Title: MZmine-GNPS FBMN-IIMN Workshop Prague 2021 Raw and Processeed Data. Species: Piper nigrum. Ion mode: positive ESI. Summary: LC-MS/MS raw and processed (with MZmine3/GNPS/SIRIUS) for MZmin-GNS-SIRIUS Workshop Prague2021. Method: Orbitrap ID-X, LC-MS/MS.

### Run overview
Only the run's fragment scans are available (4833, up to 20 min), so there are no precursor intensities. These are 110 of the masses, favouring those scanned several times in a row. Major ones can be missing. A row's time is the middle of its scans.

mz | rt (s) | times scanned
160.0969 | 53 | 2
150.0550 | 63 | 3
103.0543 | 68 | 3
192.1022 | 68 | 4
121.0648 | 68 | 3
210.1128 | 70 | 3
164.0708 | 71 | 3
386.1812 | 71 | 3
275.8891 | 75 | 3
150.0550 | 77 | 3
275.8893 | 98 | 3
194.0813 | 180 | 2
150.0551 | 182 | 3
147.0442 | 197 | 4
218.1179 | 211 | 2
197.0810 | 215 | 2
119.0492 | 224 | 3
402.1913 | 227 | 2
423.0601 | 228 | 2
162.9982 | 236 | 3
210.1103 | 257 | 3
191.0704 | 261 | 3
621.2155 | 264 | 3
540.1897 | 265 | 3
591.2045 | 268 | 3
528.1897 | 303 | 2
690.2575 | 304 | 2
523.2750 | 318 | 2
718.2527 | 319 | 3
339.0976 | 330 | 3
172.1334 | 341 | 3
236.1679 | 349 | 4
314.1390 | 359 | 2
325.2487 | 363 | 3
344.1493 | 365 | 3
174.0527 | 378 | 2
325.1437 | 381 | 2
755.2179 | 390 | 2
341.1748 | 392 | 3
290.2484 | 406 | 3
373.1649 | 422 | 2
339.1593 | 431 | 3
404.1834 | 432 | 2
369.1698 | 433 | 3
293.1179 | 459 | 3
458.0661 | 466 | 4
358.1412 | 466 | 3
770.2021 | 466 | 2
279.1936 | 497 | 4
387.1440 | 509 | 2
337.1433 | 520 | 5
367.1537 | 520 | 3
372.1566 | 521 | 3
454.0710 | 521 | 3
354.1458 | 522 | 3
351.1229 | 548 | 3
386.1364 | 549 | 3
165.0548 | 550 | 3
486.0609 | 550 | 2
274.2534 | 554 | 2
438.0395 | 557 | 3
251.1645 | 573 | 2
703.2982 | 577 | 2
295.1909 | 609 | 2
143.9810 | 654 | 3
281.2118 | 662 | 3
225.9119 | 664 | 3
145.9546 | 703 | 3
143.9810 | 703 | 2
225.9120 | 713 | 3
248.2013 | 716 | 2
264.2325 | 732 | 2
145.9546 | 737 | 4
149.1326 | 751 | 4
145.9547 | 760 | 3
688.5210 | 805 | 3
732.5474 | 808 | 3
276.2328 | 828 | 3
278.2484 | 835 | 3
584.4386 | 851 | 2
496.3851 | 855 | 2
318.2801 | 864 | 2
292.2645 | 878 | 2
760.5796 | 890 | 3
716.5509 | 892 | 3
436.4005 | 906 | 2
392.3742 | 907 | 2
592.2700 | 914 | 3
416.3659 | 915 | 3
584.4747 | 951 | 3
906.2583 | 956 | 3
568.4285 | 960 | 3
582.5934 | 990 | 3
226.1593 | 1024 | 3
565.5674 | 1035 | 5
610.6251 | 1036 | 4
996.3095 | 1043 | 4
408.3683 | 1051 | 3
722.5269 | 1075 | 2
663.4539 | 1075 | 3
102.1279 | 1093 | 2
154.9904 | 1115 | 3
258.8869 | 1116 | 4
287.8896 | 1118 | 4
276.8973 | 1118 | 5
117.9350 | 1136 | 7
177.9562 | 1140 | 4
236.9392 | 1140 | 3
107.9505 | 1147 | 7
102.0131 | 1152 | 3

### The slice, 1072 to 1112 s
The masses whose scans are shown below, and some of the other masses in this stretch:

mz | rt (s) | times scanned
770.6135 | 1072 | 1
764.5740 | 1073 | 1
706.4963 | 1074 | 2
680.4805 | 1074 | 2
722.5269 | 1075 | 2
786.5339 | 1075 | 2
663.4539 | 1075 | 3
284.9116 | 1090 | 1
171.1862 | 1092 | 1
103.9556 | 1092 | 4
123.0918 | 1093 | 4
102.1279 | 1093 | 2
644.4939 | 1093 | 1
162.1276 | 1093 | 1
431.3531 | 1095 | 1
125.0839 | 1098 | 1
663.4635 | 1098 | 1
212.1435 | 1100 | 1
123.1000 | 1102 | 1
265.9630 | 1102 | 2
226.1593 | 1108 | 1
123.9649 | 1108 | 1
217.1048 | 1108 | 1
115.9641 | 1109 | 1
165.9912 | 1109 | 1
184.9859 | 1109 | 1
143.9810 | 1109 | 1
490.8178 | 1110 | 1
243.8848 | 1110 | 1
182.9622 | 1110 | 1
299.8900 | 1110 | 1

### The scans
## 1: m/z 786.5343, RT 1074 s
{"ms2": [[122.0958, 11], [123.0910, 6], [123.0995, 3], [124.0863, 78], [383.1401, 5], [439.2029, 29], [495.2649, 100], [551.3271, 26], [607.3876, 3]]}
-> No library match. No formula scored well. Low-mass fragments fit 124.0863 C6H10N3+, 123.0910 C7H11N2+, 122.0958 C8H12N+.

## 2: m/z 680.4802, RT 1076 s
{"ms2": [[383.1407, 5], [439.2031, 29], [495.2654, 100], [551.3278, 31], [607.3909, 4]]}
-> [M+NH4]+ of C42H63O4P; a weak lead is Tris(2,4-di-tert-butylphenyl)phosphate, CC(C)(C)c1ccc(OP(=O)(Oc2ccc(C(C)(C)C)cc2C(C)(C)C)Oc2ccc(C(C)(C)C)cc2C(C)(C)C)c(C(C)(C)C)c1 or something close to it.
Peak assignments: 383.1407 = C22H24O4P+; 439.2031 = C26H32O4P+; 495.2654 = C30H40O4P+ loss of C12H27N; 551.3278 = C34H48O4P+ loss of C8H19N
Possible structures for C42H63O4P [M+NH4]+ (probability): Tris(2,4-di-tert-butylphenyl)phosphate, CC(C)(C)c1ccc(OP(=O)(Oc2ccc(C(C)(C)C)cc2C(C)(C)C)Oc2ccc(C(C)(C)C)cc2C(C)(C)C)c(C(C)(C)C)c1 (46%); tris(3,5-ditert-butylphenyl) phosphate, CC(C)(C)c1cc(OP(=O)(Oc2cc(C(C)(C)C)cc(C(C)(C)C)c2)Oc2cc(C(C)(C)C)cc(C(C)(C)C)c2)cc(C(C)(C)C)c1 (3%); other (51%)

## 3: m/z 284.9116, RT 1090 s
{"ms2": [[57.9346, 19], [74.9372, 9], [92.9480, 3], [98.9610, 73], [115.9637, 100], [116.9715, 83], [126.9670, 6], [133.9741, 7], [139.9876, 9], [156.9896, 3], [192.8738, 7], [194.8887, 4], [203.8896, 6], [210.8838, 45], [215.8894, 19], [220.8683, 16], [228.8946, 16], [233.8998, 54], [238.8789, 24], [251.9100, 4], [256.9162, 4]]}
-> Reads as inorganic or metal-containing ion.

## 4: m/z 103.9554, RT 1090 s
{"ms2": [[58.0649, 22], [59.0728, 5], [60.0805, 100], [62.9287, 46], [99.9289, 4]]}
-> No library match. No formula scored well.

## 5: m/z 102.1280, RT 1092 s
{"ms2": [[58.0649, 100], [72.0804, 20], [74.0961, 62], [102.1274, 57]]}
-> [M+H]+ of C6H15N, probably Triethylamine, CCN(CC)CC. Class: Organonitrogen compounds.
Peak assignments: 58.0649 = C3H8N+ loss of C3H8; 72.0804 = C4H10N+ loss of C2H6; 74.0961 = C4H12N+ loss of C2H4; 102.1274 = C6H16N+ precursor
Possible structures for C6H15N [M+H]+ (probability): Triethylamine, CCN(CC)CC (81%); other (19%)

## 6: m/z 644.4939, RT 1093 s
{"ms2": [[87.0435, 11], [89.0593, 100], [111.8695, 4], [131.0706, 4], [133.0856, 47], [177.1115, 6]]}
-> Ion C32H70NO11+, likely [M+NH4]+ of C32H66O11; structure open. Class: Organooxygen compounds.
Peak assignments: 87.0435 = C4H7O2+; 89.0593 = C4H9O2+; 133.0856 = C6H13O3+; 177.1115 = C8H17O4+
Possible structures for C32H66O11 [M+NH4]+ (probability): CCCCCCCCCCCCOCCOCCOCCOCCOCCOCCOCCOCCOCCOCCO (21%); CC(C)CC(C)CC(CC(C)C)OCCOCCOCCOCCOCCOCCOCCOCCOCCOCCO (6%); CCCCCCCCCCC(C)OCCOCCOCCOCCOCCOCCOCCOCCOCCOCCO (in silico) (4%); other (69%)

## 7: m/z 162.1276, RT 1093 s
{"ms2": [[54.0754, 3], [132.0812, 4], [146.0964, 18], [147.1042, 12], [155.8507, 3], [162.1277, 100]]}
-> Ion C11H16N+, likely [M+H]+ of C11H15N; structure open.
Peak assignments: 132.0812 = C9H10N+ loss of C2H6; 146.0964 = C10H12N+ loss of CH4; 147.1042 = C10H13N+•; 162.1277 = C11H16N+ precursor
Possible structures for C11H15N [M+H]+ (probability): N,N-dimethyl-4-prop-1-en-2-ylaniline, C=C(C)c1ccc(N(C)C)cc1 (9%); 3-ethenyl-N,N,5-trimethylaniline, C=Cc1cc(C)cc(N(C)C)c1 (5%); 2,5-dimethyl-5,6,7,8-tetrahydroquinoline, Cc1ccc2c(n1)CCCC2C (3%); other (83%)

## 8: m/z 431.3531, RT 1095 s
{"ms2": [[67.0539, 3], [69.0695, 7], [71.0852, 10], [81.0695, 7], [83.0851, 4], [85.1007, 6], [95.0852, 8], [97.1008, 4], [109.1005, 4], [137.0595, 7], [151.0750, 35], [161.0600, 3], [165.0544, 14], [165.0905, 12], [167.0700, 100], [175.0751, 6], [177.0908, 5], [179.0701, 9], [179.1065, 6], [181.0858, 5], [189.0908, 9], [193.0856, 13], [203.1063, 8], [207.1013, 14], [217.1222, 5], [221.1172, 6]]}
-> Ion C28H47O3+, likely [M+H]+ of C28H46O3; structure open. Class: Prenol lipids.
Peak assignments: 69.0695 = C5H9+; 71.0852 = C5H11+; 81.0695 = C6H9+; 83.0851 = C6H11+; 85.1007 = C6H13+; 95.0852 = C7H11+; 97.1008 = C7H13+; 109.1005 = C8H13+; 137.0595 = C8H9O2+; 151.0750 = C9H11O2+; 165.0544 = C9H9O3+; 165.0905 = C10H13O2+; 167.0700 = C9H11O3+; 175.0751 = C11H11O2+; 177.0908 = C11H13O2+; 179.0701 = C10H11O3+; 179.1065 = C11H15O2+; 181.0858 = C10H13O3+; 189.0908 = C12H13O2+; 193.0856 = C11H13O3+; 203.1063 = C13H15O2+; 207.1013 = C12H15O3+; 217.1222 = C14H17O2+; 221.1172 = C13H17O3+
Possible structures for C28H46O3 [M+H]+ (probability): CC(=CCC1=C(O)C(C)=C(C)C(=O)C1=O)CCCC(C)CCCC(C)CCCC(C)C (25%); CC1=C(C)C2=C(CCC(C)(CCCC(C)CCCC(C)CCCC(C)C)O2)C(=O)C1=O (19%); 2-hexadecyl-2,7,8-trimethyl-3,4-dihydrochromene-5,6-dione, CCCCCCCCCCCCCCCCC1(C)CCC2=C(O1)C(C)=C(C)C(=O)C2=O (3%); other (53%)

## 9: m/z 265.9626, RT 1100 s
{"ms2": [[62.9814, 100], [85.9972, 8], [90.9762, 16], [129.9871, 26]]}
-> Reads as inorganic or metal-containing ion.

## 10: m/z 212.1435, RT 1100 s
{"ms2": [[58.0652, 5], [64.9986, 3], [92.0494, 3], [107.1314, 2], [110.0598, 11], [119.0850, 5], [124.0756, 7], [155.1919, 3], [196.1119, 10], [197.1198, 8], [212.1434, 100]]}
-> Best ion formula, uncertain: C15H18N+.
Peak assignments: 58.0652 = C3H8N+ loss of C12H10; 92.0494 = C6H6N+ loss of C9H12; 119.0850 = C9H11+ loss of C6H7N; 196.1119 = C14H14N+ loss of CH4; 197.1198 = C14H15N+•; 212.1434 = C15H18N+ precursor

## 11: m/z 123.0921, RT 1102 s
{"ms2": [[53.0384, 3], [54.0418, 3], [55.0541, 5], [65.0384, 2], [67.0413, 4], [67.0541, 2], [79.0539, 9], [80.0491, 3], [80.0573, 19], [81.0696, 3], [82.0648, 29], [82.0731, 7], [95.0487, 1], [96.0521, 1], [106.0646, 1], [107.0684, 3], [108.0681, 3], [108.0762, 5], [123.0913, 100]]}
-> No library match. No formula scored well. Low-mass fragments fit 82.0648 C5H8N+, 81.0696 C6H9+, 80.0491 C5H6N+, 79.0539 C6H7+, 67.0541 C5H7+, 65.0384 C5H5+, 55.0541 C4H7+, 53.0384 C4H5+.

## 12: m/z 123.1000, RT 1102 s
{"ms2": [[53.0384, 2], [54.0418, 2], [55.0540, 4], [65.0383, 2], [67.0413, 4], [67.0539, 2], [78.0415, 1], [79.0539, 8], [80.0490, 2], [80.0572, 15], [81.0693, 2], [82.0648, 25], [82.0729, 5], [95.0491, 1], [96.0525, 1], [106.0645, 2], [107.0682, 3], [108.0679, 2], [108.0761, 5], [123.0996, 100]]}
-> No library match. No formula scored well.

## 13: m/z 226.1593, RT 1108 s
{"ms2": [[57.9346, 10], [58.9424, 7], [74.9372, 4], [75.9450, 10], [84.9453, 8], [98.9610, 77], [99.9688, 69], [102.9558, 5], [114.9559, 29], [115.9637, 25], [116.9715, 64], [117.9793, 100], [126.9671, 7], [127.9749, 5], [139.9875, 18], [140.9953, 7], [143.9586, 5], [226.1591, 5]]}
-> Best ion formula, uncertain: C16H20N+. A better scan would help confirm this. Some main peaks are unassigned, so the spectrum may be mixed.

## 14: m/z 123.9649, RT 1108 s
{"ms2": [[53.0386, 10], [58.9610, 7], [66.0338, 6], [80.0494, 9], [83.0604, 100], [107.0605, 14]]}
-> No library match. No formula scored well.

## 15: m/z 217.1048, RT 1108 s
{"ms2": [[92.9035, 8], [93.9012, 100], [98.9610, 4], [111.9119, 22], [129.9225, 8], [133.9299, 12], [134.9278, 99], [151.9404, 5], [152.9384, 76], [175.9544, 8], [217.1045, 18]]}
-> Reads as inorganic or metal-containing ion.

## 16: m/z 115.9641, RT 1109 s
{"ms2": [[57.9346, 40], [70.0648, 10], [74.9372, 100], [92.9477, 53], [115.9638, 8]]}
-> Reads as nickel adduct ion (NiC2H4NO+).

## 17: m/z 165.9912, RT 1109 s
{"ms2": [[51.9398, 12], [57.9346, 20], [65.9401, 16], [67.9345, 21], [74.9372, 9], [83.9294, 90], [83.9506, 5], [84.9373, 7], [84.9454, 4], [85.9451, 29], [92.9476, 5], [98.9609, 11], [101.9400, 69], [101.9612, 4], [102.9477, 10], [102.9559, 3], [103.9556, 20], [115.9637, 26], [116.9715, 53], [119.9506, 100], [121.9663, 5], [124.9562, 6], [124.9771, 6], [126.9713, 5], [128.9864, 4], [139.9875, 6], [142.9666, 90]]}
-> Reads as inorganic or metal-containing ion.

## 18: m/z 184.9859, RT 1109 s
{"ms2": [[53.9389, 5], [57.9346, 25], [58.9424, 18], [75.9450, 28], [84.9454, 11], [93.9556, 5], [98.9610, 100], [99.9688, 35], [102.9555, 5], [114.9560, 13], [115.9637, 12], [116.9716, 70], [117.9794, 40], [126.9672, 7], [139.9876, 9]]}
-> Reads as inorganic or metal-containing ion.

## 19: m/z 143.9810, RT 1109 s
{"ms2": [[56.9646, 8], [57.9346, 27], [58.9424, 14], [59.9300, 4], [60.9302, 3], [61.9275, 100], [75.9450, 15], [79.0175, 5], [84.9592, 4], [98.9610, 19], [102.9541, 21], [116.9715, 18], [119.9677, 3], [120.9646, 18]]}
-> Reads as inorganic or metal-containing ion.

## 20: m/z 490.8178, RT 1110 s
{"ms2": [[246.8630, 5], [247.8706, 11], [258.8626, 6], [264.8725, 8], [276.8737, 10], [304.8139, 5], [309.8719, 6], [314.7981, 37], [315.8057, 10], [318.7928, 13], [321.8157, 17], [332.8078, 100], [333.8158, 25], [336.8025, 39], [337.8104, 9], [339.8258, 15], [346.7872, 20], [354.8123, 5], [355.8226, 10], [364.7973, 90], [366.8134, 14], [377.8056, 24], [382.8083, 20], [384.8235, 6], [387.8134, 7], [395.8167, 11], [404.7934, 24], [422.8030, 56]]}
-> Reads as inorganic or metal-containing ion.

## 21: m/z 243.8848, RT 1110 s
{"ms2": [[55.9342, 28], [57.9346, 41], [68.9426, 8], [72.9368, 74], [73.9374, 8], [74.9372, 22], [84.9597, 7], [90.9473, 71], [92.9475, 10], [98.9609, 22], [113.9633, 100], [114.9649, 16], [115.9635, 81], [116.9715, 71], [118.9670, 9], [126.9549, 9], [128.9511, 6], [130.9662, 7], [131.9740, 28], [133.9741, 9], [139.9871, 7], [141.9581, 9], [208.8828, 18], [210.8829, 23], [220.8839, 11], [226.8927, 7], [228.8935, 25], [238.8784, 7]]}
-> Reads as inorganic or metal-containing ion.

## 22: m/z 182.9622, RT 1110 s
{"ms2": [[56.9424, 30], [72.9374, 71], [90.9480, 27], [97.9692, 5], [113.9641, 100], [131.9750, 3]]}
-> Reads as inorganic or metal-containing ion.

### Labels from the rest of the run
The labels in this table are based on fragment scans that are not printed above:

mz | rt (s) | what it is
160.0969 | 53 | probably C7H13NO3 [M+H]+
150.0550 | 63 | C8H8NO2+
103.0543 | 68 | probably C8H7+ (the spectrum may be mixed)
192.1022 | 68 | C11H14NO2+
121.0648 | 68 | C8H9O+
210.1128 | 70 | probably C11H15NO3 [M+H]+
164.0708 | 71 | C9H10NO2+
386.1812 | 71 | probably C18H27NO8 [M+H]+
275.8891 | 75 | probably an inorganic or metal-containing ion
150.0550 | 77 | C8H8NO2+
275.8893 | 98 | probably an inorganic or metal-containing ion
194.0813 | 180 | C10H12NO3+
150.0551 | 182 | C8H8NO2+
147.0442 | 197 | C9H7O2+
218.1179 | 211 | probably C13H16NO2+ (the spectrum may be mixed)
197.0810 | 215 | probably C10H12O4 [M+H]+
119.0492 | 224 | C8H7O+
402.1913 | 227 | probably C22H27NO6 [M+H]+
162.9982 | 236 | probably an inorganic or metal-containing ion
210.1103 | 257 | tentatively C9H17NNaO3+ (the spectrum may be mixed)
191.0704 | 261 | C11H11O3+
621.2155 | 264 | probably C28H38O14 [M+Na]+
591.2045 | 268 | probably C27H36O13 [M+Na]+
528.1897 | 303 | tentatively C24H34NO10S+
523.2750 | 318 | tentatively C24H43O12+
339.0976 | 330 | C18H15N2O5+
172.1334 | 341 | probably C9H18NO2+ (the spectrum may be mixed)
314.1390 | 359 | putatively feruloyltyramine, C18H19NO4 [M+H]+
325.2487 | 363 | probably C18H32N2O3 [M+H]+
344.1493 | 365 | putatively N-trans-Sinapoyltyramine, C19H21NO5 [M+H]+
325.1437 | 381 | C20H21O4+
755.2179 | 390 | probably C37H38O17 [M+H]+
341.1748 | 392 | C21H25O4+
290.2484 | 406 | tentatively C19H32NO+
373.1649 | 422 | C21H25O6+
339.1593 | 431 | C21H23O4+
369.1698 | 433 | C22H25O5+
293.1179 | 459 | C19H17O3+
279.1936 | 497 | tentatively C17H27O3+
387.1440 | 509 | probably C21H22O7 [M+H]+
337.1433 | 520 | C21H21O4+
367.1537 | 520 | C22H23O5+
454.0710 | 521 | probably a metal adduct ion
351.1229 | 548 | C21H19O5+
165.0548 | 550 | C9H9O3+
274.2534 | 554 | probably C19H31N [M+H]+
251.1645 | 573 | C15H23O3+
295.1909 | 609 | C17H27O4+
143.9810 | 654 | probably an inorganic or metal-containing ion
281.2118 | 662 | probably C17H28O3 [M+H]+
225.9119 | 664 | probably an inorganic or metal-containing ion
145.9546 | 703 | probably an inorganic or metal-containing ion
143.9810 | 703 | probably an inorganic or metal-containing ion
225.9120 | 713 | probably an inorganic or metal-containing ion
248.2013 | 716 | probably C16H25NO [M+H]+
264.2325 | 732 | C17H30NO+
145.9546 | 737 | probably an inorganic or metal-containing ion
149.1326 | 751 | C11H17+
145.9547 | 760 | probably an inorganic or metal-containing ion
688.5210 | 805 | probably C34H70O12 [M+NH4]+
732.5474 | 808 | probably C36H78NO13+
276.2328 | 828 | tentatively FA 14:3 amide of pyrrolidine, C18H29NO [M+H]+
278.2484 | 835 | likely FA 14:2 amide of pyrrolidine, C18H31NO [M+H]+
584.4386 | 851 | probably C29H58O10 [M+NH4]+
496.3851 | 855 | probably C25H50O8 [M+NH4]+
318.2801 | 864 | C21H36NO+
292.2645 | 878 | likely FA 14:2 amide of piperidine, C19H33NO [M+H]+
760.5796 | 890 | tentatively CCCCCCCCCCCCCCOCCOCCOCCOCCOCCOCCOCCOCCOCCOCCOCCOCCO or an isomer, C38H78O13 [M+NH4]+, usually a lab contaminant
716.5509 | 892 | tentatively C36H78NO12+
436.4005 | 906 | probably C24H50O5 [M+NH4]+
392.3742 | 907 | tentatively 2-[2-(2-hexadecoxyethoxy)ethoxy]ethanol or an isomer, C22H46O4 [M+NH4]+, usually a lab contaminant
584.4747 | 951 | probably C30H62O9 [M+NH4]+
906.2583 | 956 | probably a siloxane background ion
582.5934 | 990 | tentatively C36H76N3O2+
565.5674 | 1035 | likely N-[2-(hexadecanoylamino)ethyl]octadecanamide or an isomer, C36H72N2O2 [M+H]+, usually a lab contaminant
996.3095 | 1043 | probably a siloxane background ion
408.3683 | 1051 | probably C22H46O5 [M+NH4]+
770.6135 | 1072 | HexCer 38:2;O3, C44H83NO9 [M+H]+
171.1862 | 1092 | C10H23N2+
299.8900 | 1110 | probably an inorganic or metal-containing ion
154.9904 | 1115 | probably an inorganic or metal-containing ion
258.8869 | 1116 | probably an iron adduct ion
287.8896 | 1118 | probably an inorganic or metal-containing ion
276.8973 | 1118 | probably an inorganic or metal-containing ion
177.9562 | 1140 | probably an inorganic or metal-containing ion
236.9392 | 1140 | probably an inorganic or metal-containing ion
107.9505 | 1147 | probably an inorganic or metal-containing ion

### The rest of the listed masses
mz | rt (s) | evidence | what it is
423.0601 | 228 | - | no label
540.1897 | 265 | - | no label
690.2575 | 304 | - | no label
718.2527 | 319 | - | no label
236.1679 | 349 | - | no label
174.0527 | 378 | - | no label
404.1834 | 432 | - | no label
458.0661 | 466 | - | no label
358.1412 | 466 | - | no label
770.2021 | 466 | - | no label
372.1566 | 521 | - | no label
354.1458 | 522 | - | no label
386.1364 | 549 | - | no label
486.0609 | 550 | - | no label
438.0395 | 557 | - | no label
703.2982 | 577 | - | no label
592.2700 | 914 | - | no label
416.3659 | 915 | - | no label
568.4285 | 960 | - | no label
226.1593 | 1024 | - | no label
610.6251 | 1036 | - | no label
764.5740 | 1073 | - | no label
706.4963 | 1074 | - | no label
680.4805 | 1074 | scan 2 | tentatively Tris(2,4-di-tert-butylphenyl)phosphate or an isomer, C42H63O4P [M+NH4]+, usually a lab contaminant
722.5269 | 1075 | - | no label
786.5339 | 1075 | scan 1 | no label
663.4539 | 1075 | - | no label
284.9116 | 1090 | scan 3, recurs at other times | probably an inorganic or metal-containing ion (perhaps background, or a peak's tail)
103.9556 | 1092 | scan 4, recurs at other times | no label (perhaps background, or a peak's tail)
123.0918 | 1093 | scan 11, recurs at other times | no label (perhaps background, or a peak's tail)
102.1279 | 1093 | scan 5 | likely Triethylamine, C6H15N [M+H]+, usually a lab contaminant
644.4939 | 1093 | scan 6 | probably C32H66O11 [M+NH4]+
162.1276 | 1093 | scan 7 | probably C11H15N [M+H]+
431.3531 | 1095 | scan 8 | probably C28H46O3 [M+H]+
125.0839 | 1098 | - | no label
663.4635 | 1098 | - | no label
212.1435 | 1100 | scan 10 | tentatively C15H18N+
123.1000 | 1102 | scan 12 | no label
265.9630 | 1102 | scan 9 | probably an inorganic or metal-containing ion
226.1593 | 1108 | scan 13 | tentatively C16H20N+ (the spectrum may be mixed)
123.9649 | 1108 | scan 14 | no label
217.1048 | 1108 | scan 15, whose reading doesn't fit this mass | no label
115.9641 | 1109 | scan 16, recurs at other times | probably a nickel adduct ion (perhaps background, or a peak's tail)
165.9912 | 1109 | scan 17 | probably an inorganic or metal-containing ion
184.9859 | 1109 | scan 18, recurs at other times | probably an inorganic or metal-containing ion (perhaps background, or a peak's tail)
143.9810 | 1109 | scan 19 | probably an inorganic or metal-containing ion
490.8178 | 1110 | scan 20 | probably an inorganic or metal-containing ion
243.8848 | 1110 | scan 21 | probably an inorganic or metal-containing ion
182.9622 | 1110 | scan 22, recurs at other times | probably an inorganic or metal-containing ion (perhaps background, or a peak's tail)
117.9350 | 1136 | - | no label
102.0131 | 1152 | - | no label